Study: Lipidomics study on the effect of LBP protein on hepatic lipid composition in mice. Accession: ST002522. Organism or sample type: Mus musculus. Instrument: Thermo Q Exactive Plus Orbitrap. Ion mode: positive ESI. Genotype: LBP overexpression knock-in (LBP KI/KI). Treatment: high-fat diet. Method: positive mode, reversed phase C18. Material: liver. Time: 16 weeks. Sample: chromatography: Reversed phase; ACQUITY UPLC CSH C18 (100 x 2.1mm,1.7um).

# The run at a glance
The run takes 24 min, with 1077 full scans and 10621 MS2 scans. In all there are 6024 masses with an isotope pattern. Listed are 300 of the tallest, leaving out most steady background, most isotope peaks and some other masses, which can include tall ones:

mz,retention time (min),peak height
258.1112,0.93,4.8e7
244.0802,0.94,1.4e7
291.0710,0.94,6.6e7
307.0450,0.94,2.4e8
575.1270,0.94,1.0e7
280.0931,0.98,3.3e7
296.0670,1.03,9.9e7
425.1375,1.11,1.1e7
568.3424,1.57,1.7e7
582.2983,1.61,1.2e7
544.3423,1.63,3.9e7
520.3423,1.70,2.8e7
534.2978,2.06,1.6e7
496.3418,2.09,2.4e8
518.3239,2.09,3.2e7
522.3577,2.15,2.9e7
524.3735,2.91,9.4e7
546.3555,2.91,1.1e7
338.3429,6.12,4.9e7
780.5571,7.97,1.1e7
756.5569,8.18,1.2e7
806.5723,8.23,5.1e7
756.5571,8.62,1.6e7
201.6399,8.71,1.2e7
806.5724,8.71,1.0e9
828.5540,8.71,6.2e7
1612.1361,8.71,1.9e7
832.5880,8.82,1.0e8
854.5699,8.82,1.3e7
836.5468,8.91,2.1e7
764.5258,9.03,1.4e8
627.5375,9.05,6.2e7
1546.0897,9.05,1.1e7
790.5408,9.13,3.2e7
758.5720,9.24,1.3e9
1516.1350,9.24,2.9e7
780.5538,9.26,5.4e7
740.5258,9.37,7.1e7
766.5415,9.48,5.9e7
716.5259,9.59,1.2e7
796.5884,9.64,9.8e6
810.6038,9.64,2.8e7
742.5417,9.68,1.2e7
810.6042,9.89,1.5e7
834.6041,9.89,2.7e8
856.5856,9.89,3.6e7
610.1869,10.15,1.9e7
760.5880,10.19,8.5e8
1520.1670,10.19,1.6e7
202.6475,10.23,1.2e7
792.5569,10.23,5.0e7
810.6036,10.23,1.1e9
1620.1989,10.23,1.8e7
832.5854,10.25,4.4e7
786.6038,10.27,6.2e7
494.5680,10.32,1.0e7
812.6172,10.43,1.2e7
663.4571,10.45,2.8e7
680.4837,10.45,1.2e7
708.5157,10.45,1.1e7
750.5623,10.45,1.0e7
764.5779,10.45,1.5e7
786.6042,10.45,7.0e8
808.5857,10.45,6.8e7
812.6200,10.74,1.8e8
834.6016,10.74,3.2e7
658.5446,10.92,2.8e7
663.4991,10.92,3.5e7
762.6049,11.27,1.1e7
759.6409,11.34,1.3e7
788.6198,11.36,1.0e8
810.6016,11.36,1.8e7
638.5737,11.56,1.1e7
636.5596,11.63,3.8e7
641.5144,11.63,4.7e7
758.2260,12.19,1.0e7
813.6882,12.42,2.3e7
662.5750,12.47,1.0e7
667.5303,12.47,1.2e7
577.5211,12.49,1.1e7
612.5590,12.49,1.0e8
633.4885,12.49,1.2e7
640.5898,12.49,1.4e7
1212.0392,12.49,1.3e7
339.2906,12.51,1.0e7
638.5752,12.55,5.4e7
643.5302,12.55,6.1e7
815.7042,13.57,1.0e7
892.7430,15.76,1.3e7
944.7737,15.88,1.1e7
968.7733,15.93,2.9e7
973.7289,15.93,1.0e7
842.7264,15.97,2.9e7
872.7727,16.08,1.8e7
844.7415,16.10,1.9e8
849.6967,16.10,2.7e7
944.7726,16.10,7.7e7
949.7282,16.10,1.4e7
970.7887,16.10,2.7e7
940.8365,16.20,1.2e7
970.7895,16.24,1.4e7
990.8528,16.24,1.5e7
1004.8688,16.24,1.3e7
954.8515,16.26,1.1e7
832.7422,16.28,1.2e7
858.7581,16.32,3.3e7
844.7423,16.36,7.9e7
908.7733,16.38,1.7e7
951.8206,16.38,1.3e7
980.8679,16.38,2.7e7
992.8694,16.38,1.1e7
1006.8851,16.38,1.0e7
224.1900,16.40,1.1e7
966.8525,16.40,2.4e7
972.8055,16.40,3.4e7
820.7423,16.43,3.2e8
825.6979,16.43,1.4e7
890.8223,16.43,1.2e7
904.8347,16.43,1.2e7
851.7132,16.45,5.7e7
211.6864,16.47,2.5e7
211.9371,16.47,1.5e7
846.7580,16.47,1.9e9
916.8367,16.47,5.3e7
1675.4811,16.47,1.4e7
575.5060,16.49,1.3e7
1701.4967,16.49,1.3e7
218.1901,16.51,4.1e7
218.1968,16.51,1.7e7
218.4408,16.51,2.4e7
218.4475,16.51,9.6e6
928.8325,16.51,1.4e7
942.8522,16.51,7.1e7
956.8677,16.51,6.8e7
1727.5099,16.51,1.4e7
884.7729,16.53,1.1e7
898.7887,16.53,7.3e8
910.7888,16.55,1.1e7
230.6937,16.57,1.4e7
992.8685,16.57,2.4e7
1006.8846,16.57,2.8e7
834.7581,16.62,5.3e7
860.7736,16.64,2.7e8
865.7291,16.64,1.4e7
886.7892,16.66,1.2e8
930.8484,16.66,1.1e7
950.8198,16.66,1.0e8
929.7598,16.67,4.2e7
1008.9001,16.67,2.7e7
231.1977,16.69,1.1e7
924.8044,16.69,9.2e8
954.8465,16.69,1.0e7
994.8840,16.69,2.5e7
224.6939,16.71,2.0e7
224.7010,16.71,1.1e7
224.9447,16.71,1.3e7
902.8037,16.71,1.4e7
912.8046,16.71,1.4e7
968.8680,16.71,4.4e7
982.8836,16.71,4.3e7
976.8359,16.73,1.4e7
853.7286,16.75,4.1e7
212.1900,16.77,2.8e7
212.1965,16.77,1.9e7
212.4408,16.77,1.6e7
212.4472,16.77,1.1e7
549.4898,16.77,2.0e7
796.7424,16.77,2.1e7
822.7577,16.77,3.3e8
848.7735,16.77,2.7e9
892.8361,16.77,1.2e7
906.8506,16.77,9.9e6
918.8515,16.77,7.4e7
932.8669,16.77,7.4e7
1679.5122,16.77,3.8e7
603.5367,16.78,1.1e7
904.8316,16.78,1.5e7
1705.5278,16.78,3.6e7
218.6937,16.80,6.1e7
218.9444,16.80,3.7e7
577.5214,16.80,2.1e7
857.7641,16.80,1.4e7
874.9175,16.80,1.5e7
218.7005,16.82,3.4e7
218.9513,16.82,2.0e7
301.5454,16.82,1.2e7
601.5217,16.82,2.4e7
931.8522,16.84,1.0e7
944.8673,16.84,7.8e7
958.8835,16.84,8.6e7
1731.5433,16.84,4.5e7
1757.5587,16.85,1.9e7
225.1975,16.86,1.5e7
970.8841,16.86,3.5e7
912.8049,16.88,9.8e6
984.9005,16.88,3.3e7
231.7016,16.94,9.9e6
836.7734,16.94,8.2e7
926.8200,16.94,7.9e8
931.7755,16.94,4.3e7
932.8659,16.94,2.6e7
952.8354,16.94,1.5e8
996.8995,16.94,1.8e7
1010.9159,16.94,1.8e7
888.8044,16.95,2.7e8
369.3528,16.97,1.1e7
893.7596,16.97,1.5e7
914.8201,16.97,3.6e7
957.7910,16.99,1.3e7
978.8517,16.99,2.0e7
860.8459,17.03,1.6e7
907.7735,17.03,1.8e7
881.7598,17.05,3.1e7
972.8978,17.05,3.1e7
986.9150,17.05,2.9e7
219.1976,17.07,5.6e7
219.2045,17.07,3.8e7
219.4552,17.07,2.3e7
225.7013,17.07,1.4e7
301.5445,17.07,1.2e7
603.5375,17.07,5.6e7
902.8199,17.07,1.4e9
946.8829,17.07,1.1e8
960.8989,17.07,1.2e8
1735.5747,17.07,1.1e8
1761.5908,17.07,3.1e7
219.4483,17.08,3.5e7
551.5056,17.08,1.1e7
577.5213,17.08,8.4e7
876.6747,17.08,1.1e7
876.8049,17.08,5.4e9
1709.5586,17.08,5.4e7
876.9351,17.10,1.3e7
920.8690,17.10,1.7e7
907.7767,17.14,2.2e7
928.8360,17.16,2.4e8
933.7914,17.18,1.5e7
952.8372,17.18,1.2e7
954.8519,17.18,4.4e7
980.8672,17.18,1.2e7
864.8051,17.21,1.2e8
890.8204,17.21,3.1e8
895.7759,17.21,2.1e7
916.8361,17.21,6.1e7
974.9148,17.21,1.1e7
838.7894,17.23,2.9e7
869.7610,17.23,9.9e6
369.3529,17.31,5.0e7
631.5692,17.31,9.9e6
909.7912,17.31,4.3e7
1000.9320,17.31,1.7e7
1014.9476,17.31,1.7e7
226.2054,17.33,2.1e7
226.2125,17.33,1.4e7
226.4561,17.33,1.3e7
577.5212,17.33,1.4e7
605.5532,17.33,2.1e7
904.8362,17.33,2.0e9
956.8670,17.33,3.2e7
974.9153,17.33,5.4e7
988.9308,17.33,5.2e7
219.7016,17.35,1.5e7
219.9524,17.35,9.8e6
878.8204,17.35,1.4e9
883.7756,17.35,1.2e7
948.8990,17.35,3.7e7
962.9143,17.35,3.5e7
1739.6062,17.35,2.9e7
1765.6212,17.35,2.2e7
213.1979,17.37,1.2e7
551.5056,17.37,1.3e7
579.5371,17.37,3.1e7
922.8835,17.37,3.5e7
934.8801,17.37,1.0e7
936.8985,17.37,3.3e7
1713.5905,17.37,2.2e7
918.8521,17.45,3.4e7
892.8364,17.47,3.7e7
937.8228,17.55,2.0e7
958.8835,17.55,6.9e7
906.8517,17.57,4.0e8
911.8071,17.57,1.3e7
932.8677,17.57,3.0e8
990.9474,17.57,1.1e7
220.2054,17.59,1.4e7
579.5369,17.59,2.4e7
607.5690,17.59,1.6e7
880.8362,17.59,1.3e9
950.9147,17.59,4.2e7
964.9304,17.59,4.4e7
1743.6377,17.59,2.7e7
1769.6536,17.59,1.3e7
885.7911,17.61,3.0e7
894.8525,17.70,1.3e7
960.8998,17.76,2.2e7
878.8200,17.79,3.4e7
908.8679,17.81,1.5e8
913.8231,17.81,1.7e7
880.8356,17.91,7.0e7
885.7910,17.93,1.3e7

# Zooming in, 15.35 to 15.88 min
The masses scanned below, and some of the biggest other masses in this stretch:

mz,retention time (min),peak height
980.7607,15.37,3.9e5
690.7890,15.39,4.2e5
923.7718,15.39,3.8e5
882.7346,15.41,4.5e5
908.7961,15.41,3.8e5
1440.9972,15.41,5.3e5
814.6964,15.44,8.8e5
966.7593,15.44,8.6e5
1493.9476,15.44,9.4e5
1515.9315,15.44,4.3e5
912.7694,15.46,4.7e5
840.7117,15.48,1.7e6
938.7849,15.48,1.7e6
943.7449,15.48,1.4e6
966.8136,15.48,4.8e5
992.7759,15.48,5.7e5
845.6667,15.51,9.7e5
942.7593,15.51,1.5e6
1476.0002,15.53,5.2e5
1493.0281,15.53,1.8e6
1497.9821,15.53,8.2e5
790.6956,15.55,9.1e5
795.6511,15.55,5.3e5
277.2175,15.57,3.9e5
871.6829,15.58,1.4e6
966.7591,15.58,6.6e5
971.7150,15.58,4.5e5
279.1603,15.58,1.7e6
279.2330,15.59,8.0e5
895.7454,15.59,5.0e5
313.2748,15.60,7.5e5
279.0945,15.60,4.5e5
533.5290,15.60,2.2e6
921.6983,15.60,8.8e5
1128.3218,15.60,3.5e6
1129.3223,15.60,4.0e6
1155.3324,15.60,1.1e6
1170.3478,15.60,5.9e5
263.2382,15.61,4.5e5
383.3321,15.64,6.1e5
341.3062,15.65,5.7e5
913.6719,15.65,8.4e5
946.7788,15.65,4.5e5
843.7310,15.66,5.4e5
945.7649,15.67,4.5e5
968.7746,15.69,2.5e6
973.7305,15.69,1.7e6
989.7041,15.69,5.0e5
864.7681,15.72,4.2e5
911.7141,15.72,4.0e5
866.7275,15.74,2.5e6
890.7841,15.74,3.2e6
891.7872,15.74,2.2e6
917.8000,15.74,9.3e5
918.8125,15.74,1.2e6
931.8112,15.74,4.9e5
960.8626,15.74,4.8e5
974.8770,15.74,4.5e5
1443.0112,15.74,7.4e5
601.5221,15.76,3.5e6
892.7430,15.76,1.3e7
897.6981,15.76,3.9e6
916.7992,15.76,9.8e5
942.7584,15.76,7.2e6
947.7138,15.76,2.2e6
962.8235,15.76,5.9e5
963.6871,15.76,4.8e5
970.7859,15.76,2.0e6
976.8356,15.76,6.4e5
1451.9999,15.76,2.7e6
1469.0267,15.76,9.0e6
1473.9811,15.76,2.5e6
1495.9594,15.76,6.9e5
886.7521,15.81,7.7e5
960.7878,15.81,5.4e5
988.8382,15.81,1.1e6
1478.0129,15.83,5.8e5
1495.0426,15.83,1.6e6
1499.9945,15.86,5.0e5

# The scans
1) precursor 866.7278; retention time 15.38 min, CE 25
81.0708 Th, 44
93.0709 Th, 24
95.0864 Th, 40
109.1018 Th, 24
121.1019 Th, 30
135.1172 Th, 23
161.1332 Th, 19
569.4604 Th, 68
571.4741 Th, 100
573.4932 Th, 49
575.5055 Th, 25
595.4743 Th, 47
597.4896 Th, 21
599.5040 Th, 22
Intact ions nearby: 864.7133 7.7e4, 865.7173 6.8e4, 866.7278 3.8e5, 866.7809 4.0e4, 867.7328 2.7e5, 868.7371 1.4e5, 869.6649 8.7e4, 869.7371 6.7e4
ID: triacylglycerol; TG 52:7; C55H92O6; [M+NH4]+. Sum composition; the individual chains are not resolved.
Peak assignments: m/z 81.0708 C6H9+; m/z 93.0709 C7H9+; m/z 95.0864 C7H11+; m/z 109.1018 C8H13+; m/z 135.1172 C10H15+; m/z 161.1332 C12H17+; m/z 569.4604 C37H61O4+; m/z 573.4932 C37H65O4+

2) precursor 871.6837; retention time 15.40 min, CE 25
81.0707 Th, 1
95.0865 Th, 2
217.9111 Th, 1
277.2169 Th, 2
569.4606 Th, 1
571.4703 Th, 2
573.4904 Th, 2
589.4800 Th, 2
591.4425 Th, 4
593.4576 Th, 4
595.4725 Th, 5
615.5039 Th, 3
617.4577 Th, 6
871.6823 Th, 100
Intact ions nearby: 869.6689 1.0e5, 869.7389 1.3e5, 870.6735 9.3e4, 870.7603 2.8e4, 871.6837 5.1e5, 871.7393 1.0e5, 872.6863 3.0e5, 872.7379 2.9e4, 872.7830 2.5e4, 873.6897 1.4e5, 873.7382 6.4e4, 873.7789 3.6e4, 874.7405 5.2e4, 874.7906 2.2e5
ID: Ion C55H92NaO6+, likely [M+Na]+ of C55H92O6; structure open. Class: Glycerolipids.
Peak assignments: m/z 81.0707 C6H9+; m/z 95.0865 C7H11+; m/z 277.2169 C16H30NaO2+; m/z 591.4425 C37H60NaO4+; m/z 593.4576 C37H62NaO4+; m/z 595.4725 C37H64NaO4+; m/z 615.5039 C39H67O5+; m/z 617.4577 C39H62NaO4+; m/z 871.6823 C55H92NaO6+ precursor

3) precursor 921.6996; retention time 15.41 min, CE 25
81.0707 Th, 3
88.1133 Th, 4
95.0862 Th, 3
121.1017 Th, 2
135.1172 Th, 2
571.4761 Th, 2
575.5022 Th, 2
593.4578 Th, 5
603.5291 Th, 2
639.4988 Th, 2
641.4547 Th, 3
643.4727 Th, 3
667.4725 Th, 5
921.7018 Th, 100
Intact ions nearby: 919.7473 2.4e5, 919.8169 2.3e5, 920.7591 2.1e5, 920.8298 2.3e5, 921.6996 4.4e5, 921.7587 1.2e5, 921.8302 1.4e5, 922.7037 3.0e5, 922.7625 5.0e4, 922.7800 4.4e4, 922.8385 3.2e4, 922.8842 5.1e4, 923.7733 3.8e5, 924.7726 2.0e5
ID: Best ion formula, uncertain: C59H94NaO6+. Class: Glycerolipids. This scan alone may not settle the call.
Peak assignments: m/z 81.0707 C6H9+; m/z 95.0862 C7H11+; m/z 135.1172 C10H15+; m/z 593.4578 C37H62NaO4+; m/z 639.4988 C39H68NaO5+; m/z 643.4727 C41H64NaO4+; m/z 921.7018 C59H94NaO6+ precursor

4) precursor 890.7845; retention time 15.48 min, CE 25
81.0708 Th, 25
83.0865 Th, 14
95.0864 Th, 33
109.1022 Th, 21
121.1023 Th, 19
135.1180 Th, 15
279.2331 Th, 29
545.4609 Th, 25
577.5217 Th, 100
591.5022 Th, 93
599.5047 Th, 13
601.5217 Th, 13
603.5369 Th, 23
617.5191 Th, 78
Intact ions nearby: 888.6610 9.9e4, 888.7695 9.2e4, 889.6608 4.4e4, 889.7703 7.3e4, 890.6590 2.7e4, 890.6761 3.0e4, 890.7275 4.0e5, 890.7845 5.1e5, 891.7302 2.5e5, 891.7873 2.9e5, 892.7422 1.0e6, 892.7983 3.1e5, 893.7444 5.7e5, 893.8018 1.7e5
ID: Ion C55H104NO7+, likely [M+NH4]+ of C55H100O7; structure open. Class: Glycerolipids.
Peak assignments: m/z 81.0708 C6H9+; m/z 83.0865 C6H11+; m/z 95.0864 C7H11+; m/z 109.1022 C8H13+; m/z 135.1180 C10H15+; m/z 279.2331 C18H31O2+; m/z 545.4609 C35H61O4+; m/z 577.5217 C37H69O4+; m/z 591.5022 C37H67O5+; m/z 601.5217 C39H69O4+; m/z 617.5191 C39H69O5+

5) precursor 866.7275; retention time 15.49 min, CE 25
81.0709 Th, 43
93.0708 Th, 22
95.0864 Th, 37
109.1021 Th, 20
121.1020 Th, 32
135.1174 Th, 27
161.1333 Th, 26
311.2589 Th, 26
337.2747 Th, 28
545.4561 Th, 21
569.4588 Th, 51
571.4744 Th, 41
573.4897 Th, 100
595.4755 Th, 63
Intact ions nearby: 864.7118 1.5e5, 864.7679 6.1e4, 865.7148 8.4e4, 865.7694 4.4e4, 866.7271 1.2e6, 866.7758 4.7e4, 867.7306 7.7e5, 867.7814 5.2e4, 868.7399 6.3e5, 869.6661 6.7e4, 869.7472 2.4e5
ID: triacylglycerol; TG 52:7; C55H92O6; [M+NH4]+. Only the total of carbons and double bonds is known.
Peak assignments: m/z 81.0709 C6H9+; m/z 93.0708 C7H9+; m/z 95.0864 C7H11+; m/z 109.1021 C8H13+; m/z 135.1174 C10H15+; m/z 161.1333 C12H17+; m/z 595.4755 C39H63O4+

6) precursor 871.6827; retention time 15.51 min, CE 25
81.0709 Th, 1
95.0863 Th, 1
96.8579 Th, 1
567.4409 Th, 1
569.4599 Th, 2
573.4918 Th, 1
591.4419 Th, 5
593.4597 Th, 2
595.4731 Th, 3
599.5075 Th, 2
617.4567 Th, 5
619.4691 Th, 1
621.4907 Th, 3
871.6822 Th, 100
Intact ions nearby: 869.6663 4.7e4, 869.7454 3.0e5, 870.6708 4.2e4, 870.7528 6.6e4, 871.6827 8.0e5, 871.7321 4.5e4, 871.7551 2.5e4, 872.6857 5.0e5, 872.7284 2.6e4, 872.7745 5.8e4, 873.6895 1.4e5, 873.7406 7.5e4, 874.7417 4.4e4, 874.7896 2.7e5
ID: Ion C55H92NaO6+, likely [M+Na]+ of C55H92O6; structure open. Class: Glycerolipids.
Peak assignments: m/z 81.0709 C6H9+; m/z 95.0863 C7H11+; m/z 567.4409 C35H60NaO4+; m/z 591.4419 C37H60NaO4+; m/z 595.4731 C37H64NaO4+; m/z 871.6822 C55H92NaO6+ precursor

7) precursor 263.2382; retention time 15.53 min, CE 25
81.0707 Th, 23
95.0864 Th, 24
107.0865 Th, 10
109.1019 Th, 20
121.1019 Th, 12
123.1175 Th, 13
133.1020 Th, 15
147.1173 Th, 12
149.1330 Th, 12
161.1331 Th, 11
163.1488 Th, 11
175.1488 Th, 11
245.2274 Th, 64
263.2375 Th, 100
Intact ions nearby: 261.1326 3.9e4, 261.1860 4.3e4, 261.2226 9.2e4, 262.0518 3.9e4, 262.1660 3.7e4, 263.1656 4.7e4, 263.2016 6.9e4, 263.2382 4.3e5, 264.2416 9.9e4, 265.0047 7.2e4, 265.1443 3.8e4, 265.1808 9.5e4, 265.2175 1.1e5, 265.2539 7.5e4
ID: Neutral losses: H2O to 245.2274. Candidate ion formulas, none certain: C18H31O+ 0.90. Assuming C18H31O+: fragments: 245.2274 C18H29+, 175.1488 C13H19+, 163.1488 C12H19+, 161.1331 C12H17+, 149.1330 C11H17+, 147.1173 C11H15+, 133.1020 C10H13+, 123.1175 C9H15+, 109.1019 C8H13+, 107.0865 C8H11+, 95.0864 C7H11+, 81.0707 C6H9+. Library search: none.

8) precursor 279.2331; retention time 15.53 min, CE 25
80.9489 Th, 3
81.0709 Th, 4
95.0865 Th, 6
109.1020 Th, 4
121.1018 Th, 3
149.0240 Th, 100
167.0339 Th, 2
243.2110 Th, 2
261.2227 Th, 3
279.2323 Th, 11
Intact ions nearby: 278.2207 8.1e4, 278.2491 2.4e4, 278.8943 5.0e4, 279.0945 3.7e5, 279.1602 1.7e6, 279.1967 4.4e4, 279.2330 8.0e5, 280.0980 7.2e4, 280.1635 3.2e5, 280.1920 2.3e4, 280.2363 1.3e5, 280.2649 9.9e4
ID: Composition C18H31O2+; not identified further. Much of the strong signal is not assigned to this ion. The spectrum may be mixed.

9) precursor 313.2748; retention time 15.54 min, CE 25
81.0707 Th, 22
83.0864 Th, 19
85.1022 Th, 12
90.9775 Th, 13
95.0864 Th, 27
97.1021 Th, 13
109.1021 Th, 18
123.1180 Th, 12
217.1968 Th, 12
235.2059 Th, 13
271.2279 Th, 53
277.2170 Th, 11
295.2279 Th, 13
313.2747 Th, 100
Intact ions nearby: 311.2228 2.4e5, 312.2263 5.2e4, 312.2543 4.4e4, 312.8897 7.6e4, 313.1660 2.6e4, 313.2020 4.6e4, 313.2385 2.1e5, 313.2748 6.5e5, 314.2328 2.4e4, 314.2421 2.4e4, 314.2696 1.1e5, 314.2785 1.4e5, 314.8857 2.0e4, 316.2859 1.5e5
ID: Composition C19H37O3+; not identified further. May be an in-source fragment.
Peak assignments: m/z 81.0707 C6H9+; m/z 83.0864 C6H11+; m/z 85.1022 C6H13+; m/z 95.0864 C7H11+; m/z 97.1021 C7H13+; m/z 109.1021 C8H13+; m/z 123.1180 C9H15+; m/z 217.1968 C16H25+; m/z 313.2747 C19H37O3+ precursor

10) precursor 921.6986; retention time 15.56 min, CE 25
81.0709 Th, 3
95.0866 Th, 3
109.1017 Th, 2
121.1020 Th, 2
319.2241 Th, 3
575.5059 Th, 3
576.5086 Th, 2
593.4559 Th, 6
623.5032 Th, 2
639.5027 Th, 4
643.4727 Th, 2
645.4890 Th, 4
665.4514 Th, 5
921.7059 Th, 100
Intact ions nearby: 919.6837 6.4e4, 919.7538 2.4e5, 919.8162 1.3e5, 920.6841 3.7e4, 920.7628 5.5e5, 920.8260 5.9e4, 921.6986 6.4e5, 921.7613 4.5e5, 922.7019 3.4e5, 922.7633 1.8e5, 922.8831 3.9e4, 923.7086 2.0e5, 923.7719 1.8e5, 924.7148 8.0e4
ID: Small ions: 109.1017 C8H13+, 95.0866 C7H11+, 81.0709 C6H9+. No formula scored well. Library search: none.

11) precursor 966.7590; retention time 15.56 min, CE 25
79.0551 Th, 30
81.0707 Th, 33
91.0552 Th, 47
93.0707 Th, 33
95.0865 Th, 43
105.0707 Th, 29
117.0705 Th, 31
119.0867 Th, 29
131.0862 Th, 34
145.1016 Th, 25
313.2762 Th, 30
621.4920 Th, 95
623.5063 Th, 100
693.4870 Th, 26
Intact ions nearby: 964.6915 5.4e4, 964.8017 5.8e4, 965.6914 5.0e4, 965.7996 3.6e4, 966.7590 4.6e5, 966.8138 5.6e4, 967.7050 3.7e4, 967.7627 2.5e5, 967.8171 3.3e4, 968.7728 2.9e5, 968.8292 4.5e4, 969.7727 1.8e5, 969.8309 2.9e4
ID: Composition C63H100NO6+; not identified further. Class: Glycerolipids.
Peak assignments: m/z 79.0551 C6H7+; m/z 81.0707 C6H9+; m/z 91.0552 C7H7+; m/z 93.0707 C7H9+; m/z 95.0865 C7H11+; m/z 105.0707 C8H9+; m/z 117.0705 C9H9+; m/z 119.0867 C9H11+; m/z 131.0862 C10H11+; m/z 145.1016 C11H13+; m/z 313.2762 C19H37O3+; m/z 621.4920 C41H65O4+; m/z 623.5063 C41H67O4+

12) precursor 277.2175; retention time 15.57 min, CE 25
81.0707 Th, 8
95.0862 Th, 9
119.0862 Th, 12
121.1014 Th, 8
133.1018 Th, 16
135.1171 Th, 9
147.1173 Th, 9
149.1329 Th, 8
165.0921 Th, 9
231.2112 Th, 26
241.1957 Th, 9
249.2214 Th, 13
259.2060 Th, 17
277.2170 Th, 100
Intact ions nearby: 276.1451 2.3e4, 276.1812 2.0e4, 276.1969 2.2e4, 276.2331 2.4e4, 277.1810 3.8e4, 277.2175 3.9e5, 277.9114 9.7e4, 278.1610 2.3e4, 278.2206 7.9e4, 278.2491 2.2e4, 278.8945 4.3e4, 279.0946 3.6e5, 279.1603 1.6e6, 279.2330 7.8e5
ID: Composition C18H29O2+; not identified further.
Peak assignments: m/z 81.0707 C6H9+; m/z 95.0862 C7H11+; m/z 119.0862 C9H11+; m/z 133.1018 C10H13+; m/z 135.1171 C10H15+; m/z 147.1173 C11H15+; m/z 149.1329 C11H17+; m/z 165.0921 C10H13O2+; m/z 277.2170 C18H29O2+ precursor

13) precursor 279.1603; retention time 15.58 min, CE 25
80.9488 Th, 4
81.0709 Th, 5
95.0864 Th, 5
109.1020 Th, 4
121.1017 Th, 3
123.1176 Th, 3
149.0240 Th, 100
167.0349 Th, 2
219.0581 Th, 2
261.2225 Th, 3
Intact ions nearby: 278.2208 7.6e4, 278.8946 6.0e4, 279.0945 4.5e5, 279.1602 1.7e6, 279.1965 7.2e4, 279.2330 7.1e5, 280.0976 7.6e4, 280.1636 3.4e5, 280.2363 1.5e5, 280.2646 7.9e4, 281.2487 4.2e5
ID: Ion C16H23O4+, likely [M+H]+ of C16H22O4; structure open. Class: Benzene and substituted derivatives.
Peak assignments: m/z 81.0709 C6H9+; m/z 95.0864 C7H11+; m/z 109.1020 C8H13+; m/z 149.0240 C8H5O3+

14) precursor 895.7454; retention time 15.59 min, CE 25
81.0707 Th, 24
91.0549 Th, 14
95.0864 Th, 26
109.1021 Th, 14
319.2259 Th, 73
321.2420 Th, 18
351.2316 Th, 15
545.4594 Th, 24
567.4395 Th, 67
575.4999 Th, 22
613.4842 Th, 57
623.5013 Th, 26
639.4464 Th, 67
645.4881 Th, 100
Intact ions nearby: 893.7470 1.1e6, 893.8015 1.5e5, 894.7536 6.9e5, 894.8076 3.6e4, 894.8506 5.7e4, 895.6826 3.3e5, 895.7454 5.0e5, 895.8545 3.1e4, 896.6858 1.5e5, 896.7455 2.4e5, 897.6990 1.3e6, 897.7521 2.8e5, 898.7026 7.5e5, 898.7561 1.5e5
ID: Small ions: 109.1021 C8H13+, 95.0864 C7H11+, 91.0549 C7H7+, 81.0707 C6H9+. No formula scored well. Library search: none.

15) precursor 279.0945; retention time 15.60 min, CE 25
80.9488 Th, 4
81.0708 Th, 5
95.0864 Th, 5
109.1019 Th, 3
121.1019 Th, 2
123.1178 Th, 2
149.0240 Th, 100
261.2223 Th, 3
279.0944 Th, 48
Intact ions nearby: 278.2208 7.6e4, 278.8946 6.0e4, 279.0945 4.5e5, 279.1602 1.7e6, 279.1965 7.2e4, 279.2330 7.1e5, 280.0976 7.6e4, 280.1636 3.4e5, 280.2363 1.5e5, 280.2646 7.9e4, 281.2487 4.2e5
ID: Composition C18H16OP+; not identified further. Much of the strong signal is not assigned to this ion. The spectrum may be mixed.

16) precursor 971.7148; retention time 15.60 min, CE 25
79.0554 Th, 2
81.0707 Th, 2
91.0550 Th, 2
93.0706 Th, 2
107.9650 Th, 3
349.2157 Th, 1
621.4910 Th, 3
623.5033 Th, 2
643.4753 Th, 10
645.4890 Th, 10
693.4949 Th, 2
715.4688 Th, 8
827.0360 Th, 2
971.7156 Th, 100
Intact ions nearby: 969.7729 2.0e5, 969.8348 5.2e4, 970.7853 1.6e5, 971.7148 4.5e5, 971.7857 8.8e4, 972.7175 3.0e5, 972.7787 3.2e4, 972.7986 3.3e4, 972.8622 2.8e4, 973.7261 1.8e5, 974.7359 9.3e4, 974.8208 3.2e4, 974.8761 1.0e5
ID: Best ion formula, uncertain: C63H96NaO6+.
Peak assignments: m/z 79.0554 C6H7+; m/z 81.0707 C6H9+; m/z 91.0550 C7H7+; m/z 93.0706 C7H9+; m/z 349.2157 C22H30NaO2+; m/z 645.4890 C41H66NaO4+; m/z 693.4949 C47H65O4+; m/z 971.7156 C63H96NaO6+ precursor

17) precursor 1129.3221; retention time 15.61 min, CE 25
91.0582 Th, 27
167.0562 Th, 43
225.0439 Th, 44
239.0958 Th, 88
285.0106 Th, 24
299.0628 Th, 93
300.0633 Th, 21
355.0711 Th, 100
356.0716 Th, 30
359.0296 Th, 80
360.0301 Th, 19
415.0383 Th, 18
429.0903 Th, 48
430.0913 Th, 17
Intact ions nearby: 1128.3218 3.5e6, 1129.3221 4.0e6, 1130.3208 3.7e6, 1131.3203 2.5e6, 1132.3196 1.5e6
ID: Reads as siloxane background ion.

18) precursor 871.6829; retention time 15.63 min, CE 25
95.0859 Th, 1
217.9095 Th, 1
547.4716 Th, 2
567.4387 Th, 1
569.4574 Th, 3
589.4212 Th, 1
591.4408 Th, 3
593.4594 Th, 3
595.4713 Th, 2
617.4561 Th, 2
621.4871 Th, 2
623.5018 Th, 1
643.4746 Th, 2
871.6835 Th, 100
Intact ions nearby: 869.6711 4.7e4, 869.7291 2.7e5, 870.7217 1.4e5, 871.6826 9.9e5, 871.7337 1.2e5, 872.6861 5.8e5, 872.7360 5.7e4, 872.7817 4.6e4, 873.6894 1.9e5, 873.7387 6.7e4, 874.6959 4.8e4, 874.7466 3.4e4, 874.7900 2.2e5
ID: Ion C55H92NaO6+, likely [M+Na]+ of C55H92O6; structure open.

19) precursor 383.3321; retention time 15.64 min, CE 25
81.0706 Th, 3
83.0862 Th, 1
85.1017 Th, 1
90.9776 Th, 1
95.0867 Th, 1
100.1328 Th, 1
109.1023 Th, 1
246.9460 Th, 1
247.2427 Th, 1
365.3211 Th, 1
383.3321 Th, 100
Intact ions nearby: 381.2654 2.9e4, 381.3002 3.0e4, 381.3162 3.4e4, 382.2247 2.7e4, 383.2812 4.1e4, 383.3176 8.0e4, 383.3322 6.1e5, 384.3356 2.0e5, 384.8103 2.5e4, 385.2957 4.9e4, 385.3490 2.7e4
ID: Ion C27H43O+, likely [M+H]+ of C27H42O; structure open.
Peak assignments: m/z 81.0706 C6H9+; m/z 83.0862 C6H11+; m/z 85.1017 C6H13+; m/z 95.0867 C7H11+; m/z 109.1023 C8H13+; m/z 383.3321 C27H43O+ precursor
Possible structures for C27H42O [M+H]+ (probability): 3,5-cholestadien-7-one, CC(C)CCCC(C)C1CCC2C3C(=O)C=C4C=CCCC4(C)C3CCC12C: 0.15; CC(C)CCCC(C)C1CCC2C3C(C=O)=C4C=CCCC4(C)C3CCC12C: 0.09; CC(C)CCCC(C)C1CCC2C3C=CC4=CC(O)C=CC4(C)C3CCC12C: 0.08; CC(C)CCCC(C)C1CCC2C3CC(=O)C4=CC=CCC4(C)C3CCC12C: 0.04; CC(C)CCCC(C)C1CCC2C3CC=C4C(=O)C=CCC4(C)C3CCC12C: 0.03; something else: 0.61

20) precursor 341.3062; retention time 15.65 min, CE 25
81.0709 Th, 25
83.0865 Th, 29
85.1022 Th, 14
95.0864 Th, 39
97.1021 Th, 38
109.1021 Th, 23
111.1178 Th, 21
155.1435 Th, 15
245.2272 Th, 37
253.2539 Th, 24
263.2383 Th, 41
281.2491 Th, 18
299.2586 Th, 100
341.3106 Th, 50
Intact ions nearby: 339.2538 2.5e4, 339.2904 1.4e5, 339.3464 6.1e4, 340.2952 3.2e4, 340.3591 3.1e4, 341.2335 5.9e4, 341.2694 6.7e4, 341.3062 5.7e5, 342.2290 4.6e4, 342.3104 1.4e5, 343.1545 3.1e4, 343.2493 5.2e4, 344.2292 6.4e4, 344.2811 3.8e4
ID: Small ions: 111.1178 C8H15+, 109.1021 C8H13+, 97.1021 C7H13+, 95.0864 C7H11+, 85.1022 C6H13+, 83.0865 C6H11+, 81.0709 C6H9+. No formula scored well. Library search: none.

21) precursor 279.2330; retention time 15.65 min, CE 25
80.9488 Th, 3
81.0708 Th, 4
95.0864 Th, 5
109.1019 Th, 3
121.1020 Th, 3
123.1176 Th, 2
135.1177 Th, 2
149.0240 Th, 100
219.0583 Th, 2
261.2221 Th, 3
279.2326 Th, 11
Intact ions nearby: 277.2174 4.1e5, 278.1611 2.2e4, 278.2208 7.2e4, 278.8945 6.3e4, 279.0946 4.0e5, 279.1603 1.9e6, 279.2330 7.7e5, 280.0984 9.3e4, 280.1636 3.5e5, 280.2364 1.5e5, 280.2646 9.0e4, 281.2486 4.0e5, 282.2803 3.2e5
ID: Composition C18H31O2+; not identified further. Much of the strong signal is not assigned to this ion. The spectrum may be mixed.

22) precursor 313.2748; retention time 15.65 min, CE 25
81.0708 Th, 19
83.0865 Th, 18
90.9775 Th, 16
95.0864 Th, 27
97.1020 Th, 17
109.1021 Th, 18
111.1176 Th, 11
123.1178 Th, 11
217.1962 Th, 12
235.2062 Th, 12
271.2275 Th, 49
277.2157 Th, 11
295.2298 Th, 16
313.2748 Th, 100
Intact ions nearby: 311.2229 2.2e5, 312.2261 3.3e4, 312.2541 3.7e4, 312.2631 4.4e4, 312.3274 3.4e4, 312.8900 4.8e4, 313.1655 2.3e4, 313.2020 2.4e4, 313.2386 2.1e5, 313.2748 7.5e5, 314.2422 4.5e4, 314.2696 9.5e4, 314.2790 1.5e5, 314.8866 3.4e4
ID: Composition C19H37O3+; not identified further. May be an in-source fragment.
Peak assignments: m/z 81.0708 C6H9+; m/z 83.0865 C6H11+; m/z 95.0864 C7H11+; m/z 97.1020 C7H13+; m/z 109.1021 C8H13+; m/z 111.1176 C8H15+; m/z 123.1178 C9H15+; m/z 217.1962 C16H25+; m/z 313.2748 C19H37O3+ precursor

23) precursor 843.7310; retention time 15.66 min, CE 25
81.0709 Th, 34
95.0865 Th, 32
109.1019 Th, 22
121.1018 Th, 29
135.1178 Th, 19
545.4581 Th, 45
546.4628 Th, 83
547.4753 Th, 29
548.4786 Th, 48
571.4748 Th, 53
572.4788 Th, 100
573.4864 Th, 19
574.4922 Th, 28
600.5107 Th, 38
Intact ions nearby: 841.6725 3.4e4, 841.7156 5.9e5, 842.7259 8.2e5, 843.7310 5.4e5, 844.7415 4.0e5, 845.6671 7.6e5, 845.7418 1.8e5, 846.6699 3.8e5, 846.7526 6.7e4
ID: Composition C53H96NO6+; not identified further. What was isolated is the M+1 isotope of that ion.

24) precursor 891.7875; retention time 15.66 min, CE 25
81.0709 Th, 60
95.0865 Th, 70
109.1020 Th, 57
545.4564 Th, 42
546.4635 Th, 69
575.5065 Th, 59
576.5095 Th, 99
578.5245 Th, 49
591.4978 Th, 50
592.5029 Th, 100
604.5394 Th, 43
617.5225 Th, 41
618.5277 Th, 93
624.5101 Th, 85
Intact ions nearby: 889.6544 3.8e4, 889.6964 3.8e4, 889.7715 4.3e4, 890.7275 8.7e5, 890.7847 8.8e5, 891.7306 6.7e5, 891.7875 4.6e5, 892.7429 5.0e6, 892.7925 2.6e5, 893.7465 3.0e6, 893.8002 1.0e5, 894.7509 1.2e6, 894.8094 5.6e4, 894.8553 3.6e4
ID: Composition C55H104NO7+; not identified further. What was isolated is the M+1 isotope of that ion. The spectrum may be mixed.

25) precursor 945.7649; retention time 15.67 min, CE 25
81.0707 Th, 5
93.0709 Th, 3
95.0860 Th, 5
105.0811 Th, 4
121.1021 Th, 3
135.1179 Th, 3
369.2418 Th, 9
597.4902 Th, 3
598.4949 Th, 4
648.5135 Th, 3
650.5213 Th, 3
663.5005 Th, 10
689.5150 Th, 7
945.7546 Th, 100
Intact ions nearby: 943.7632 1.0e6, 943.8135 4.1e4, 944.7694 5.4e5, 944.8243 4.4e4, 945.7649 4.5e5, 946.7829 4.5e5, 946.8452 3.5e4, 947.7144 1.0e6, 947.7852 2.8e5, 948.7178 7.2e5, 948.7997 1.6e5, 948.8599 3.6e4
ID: Small ions: 135.1179 C10H15+, 95.0860 C7H11+, 93.0709 C7H9+, 81.0707 C6H9+. No formula scored well. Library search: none.

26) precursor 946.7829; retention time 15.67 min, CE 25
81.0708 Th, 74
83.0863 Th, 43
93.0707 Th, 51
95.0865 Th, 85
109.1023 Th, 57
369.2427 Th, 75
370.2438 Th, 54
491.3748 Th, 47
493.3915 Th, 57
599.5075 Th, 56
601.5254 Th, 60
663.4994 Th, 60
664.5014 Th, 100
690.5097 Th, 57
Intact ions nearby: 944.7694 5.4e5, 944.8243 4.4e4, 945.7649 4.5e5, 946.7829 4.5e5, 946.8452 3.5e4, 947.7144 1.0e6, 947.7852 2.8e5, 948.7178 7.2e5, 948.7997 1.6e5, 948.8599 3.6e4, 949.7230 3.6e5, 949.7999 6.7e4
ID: Best ion formula, uncertain: C61H102NO6+. Class: Glycerolipids. What was isolated is the M+2 isotope of that ion.

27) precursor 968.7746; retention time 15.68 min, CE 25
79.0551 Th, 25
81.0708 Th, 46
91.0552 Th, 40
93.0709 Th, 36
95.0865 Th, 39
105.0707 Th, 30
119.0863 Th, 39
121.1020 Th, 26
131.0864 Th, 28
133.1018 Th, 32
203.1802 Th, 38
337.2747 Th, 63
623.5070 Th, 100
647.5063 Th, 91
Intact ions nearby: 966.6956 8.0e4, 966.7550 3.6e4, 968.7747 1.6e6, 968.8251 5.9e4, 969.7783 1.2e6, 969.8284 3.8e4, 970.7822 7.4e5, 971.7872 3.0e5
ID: triacylglycerol; TG 60:12; C63H98O6; [M+NH4]+. Only the total of carbons and double bonds is known.
Peak assignments: m/z 79.0551 C6H7+; m/z 81.0708 C6H9+; m/z 91.0552 C7H7+; m/z 93.0709 C7H9+; m/z 95.0865 C7H11+; m/z 105.0707 C8H9+; m/z 119.0863 C9H11+; m/z 131.0864 C10H11+; m/z 133.1018 C10H13+; m/z 203.1802 C15H23+; m/z 623.5070 C41H67O4+; m/z 647.5063 C43H67O4+

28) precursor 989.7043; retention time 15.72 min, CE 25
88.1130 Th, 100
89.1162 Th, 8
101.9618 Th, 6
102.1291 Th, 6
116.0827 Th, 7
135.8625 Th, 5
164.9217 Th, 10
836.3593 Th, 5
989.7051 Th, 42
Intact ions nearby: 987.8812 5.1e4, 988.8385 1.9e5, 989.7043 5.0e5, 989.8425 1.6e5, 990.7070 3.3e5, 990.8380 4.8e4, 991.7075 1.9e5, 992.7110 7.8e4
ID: Comes out with scan 27, and the two masses fit one molecule, C63H98O6, as [M+NH4]+ there and [M+K]+ here. That would make the ion C63H98KO6+.

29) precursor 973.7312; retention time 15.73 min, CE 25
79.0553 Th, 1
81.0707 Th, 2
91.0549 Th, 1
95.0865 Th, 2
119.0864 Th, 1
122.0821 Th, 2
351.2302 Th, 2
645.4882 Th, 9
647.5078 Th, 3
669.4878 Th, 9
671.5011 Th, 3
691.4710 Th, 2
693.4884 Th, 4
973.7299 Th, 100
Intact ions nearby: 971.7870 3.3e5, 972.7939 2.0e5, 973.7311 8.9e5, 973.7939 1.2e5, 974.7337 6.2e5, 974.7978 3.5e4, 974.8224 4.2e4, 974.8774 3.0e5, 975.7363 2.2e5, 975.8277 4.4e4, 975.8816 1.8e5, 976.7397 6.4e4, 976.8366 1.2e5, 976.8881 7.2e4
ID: Elutes with scan 27, and the two masses fit one molecule, C63H98O6, as [M+NH4]+ there and [M+Na]+ here. The ion is then C63H98NaO6+.
Peak assignments: m/z 79.0553 C6H7+; m/z 81.0707 C6H9+; m/z 91.0549 C7H7+; m/z 95.0865 C7H11+; m/z 119.0864 C9H11+; m/z 645.4882 C41H66NaO4+; m/z 693.4884 C45H66NaO4+; m/z 973.7299 C63H98NaO6+ precursor

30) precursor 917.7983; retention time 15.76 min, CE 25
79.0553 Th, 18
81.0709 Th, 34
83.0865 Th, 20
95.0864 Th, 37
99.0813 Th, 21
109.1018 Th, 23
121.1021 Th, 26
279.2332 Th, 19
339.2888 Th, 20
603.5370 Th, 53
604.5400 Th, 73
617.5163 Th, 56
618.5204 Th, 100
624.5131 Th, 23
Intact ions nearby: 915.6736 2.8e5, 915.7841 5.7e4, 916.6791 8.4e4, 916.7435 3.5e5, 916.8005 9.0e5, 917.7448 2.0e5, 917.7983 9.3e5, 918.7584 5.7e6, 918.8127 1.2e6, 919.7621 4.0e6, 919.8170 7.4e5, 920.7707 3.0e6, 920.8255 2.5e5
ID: Small ions: 109.1018 C8H13+, 99.0813 C6H11O+, 95.0864 C7H11+, 83.0865 C6H11+, 81.0709 C6H9+, 79.0553 C6H7+. No formula scored well. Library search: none.

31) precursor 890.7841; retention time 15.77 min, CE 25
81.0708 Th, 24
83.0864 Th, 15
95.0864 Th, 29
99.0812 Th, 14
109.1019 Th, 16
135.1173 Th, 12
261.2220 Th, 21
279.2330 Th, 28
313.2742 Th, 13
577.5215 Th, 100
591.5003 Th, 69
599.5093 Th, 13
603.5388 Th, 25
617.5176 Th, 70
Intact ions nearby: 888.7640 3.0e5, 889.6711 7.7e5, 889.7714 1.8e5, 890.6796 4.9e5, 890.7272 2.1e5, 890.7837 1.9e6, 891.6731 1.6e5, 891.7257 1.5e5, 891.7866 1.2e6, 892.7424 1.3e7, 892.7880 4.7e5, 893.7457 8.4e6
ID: Composition C55H104NO7+; not identified further. Class: Glycerolipids.
Peak assignments: m/z 81.0708 C6H9+; m/z 83.0864 C6H11+; m/z 95.0864 C7H11+; m/z 99.0812 C6H11O+; m/z 109.1019 C8H13+; m/z 135.1173 C10H15+; m/z 603.5388 C39H71O4+; m/z 617.5176 C39H69O5+

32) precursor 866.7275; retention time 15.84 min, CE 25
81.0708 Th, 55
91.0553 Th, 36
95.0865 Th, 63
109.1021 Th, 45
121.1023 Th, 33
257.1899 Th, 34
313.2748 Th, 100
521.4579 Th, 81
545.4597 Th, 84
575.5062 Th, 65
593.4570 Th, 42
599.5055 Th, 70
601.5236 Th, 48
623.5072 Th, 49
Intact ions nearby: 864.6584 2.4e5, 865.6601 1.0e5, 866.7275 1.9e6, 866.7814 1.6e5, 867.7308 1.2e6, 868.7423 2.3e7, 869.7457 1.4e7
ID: Composition C55H96NO6+; not identified further. Class: Glycerolipids.
Peak assignments: m/z 81.0708 C6H9+; m/z 91.0553 C7H7+; m/z 95.0865 C7H11+; m/z 109.1021 C8H13+; m/z 545.4597 C35H61O4+; m/z 575.5062 C37H67O4+; m/z 601.5236 C39H69O4+; m/z 623.5072 C41H67O4+

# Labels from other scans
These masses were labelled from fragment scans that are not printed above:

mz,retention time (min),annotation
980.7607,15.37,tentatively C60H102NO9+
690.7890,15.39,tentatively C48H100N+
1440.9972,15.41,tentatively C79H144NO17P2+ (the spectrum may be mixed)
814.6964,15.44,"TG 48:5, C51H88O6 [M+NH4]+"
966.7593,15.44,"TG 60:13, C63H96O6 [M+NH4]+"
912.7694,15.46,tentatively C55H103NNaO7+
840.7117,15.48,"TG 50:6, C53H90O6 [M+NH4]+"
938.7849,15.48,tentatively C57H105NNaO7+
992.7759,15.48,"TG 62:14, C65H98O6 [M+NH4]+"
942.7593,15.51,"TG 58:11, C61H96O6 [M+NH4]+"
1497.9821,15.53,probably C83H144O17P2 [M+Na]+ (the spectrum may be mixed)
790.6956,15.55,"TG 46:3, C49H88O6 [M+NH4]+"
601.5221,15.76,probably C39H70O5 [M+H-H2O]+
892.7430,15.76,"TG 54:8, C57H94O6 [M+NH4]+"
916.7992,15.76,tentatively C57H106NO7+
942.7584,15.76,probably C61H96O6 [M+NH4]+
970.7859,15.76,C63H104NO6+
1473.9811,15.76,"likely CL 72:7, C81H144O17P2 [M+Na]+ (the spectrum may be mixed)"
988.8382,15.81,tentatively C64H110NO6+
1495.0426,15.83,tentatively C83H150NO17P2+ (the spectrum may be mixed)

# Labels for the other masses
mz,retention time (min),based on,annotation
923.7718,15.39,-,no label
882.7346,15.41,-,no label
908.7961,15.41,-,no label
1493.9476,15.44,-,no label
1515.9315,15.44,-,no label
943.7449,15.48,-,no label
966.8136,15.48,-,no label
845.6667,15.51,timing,probably [M+Na]+ of the molecule that gives 840.7117 (TG 50:6)
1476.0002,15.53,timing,probably [M+H]+ of the molecule that gives 1497.9821 (C83H144O17P2)
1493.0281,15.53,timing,probably [M+NH4]+ of the molecule that gives 1497.9821 (C83H144O17P2)
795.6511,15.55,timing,probably [M+Na]+ of the molecule that gives 790.6956 (TG 46:3)
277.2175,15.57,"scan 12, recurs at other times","C18H29O2+ (perhaps background, or a peak's tail)"
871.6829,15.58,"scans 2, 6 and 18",probably C55H92O6 [M+Na]+
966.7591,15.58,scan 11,C63H100NO6+
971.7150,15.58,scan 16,tentatively C63H96NaO6+
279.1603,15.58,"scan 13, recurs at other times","probably C16H22O4 [M+H]+ (perhaps background, or a peak's tail)"
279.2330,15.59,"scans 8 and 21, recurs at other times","probably C18H31O2+ (the spectrum may be mixed) (perhaps background, or a peak's tail)"
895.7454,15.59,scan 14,no label
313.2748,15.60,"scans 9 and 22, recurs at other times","C19H37O3+ (perhaps background, or a peak's tail)"
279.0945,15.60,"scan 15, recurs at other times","probably C18H16OP+ (the spectrum may be mixed) (perhaps background, or a peak's tail)"
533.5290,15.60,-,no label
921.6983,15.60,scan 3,tentatively C59H94NaO6+
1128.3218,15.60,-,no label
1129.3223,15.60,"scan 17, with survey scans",probably an isotope peak of 1128.3218
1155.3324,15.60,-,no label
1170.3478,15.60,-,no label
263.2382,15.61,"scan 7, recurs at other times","no label (perhaps background, or a peak's tail)"
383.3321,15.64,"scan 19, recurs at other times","probably C27H42O [M+H]+ (perhaps background, or a peak's tail)"
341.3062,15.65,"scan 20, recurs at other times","no label (perhaps background, or a peak's tail)"
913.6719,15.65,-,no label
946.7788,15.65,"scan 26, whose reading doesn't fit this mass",no label
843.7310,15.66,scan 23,perhaps an isotope peak of C53H96NO6+
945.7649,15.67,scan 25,no label
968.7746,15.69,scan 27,"TG 60:12, C63H98O6 [M+NH4]+"
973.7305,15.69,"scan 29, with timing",probably [M+Na]+ of the molecule that gives 968.7746 (TG 60:12)
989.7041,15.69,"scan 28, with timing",probably [M+K]+ of the molecule that gives 968.7746 (TG 60:12)
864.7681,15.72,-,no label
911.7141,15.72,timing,probably [M+K]+ of the molecule that gives 890.7841 (C55H100O7)
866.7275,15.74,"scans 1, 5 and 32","TG 52:7, C55H92O6 [M+NH4]+"
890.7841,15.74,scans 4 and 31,probably C55H100O7 [M+NH4]+
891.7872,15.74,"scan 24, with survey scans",probably an isotope peak of 890.7841
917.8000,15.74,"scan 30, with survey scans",probably an isotope peak of 916.7992
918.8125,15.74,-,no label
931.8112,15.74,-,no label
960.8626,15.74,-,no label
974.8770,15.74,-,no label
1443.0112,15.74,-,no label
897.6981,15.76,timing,probably [M+Na]+ of the molecule that gives 892.7430 (TG 54:8)
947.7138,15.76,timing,probably [M+Na]+ of the molecule that gives 942.7584 (C61H96O6)
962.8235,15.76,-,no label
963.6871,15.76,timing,probably [M+K]+ of the molecule that gives 942.7584 (C61H96O6)
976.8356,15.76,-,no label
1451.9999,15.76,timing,probably [M+H]+ of the molecule that gives 1473.9811 (likely CL 72:7)
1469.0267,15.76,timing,probably [M+NH4]+ of the molecule that gives 1473.9811 (likely CL 72:7)
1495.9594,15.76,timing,probably [M+2Na-H]+ of the molecule that gives 1473.9811 (likely CL 72:7)
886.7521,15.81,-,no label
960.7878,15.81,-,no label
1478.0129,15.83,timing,probably [M+H]+ of the molecule that gives 1495.0426 (tentatively C83H146O17P2)
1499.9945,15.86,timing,probably [M+Na]+ of the molecule that gives 1495.0426 (tentatively C83H146O17P2)

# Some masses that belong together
- At 15.48 min, 2 masses probably come from one molecule, TG 50:6 (C53H90O6): 840.7117 [M+NH4]+ and 845.6667 [M+Na]+.
- At 15.53 min, 3 masses probably come from one molecule, C83H144O17P2: 1497.9821 [M+Na]+, 1476.0002 [M+H]+ and 1493.0281 [M+NH4]+.
- At 15.55 min, 2 masses probably come from one molecule, TG 46:3 (C49H88O6): 790.6956 [M+NH4]+ and 795.6511 [M+Na]+.
- At 15.69 min, 3 masses probably come from one molecule, TG 60:12 (C63H98O6): 968.7746 [M+NH4]+, 973.7305 [M+Na]+ and 989.7041 [M+K]+.
- At 15.74 min, 2 masses probably come from one molecule, C55H100O7: 890.7841 [M+NH4]+ and 911.7141 [M+K]+.
- At 15.76 min, 2 masses probably come from one molecule, TG 54:8 (C57H94O6): 892.7430 [M+NH4]+ and 897.6981 [M+Na]+.
- At 15.76 min, 4 masses probably come from one molecule, likely CL 72:7 (C81H144O17P2): 1473.9811 [M+Na]+, 1451.9999 [M+H]+, 1469.0267 [M+NH4]+ and 1495.9594 [M+2Na-H]+.
- At 15.76 min, 3 masses probably come from one molecule, C61H96O6: 942.7584 [M+NH4]+, 947.7138 [M+Na]+ and 963.6871 [M+K]+.
- At 15.83 min, 3 masses probably come from one molecule, C83H146O17P2: 1495.0426 [M+NH4]+, 1478.0129 [M+H]+ and 1499.9945 [M+Na]+.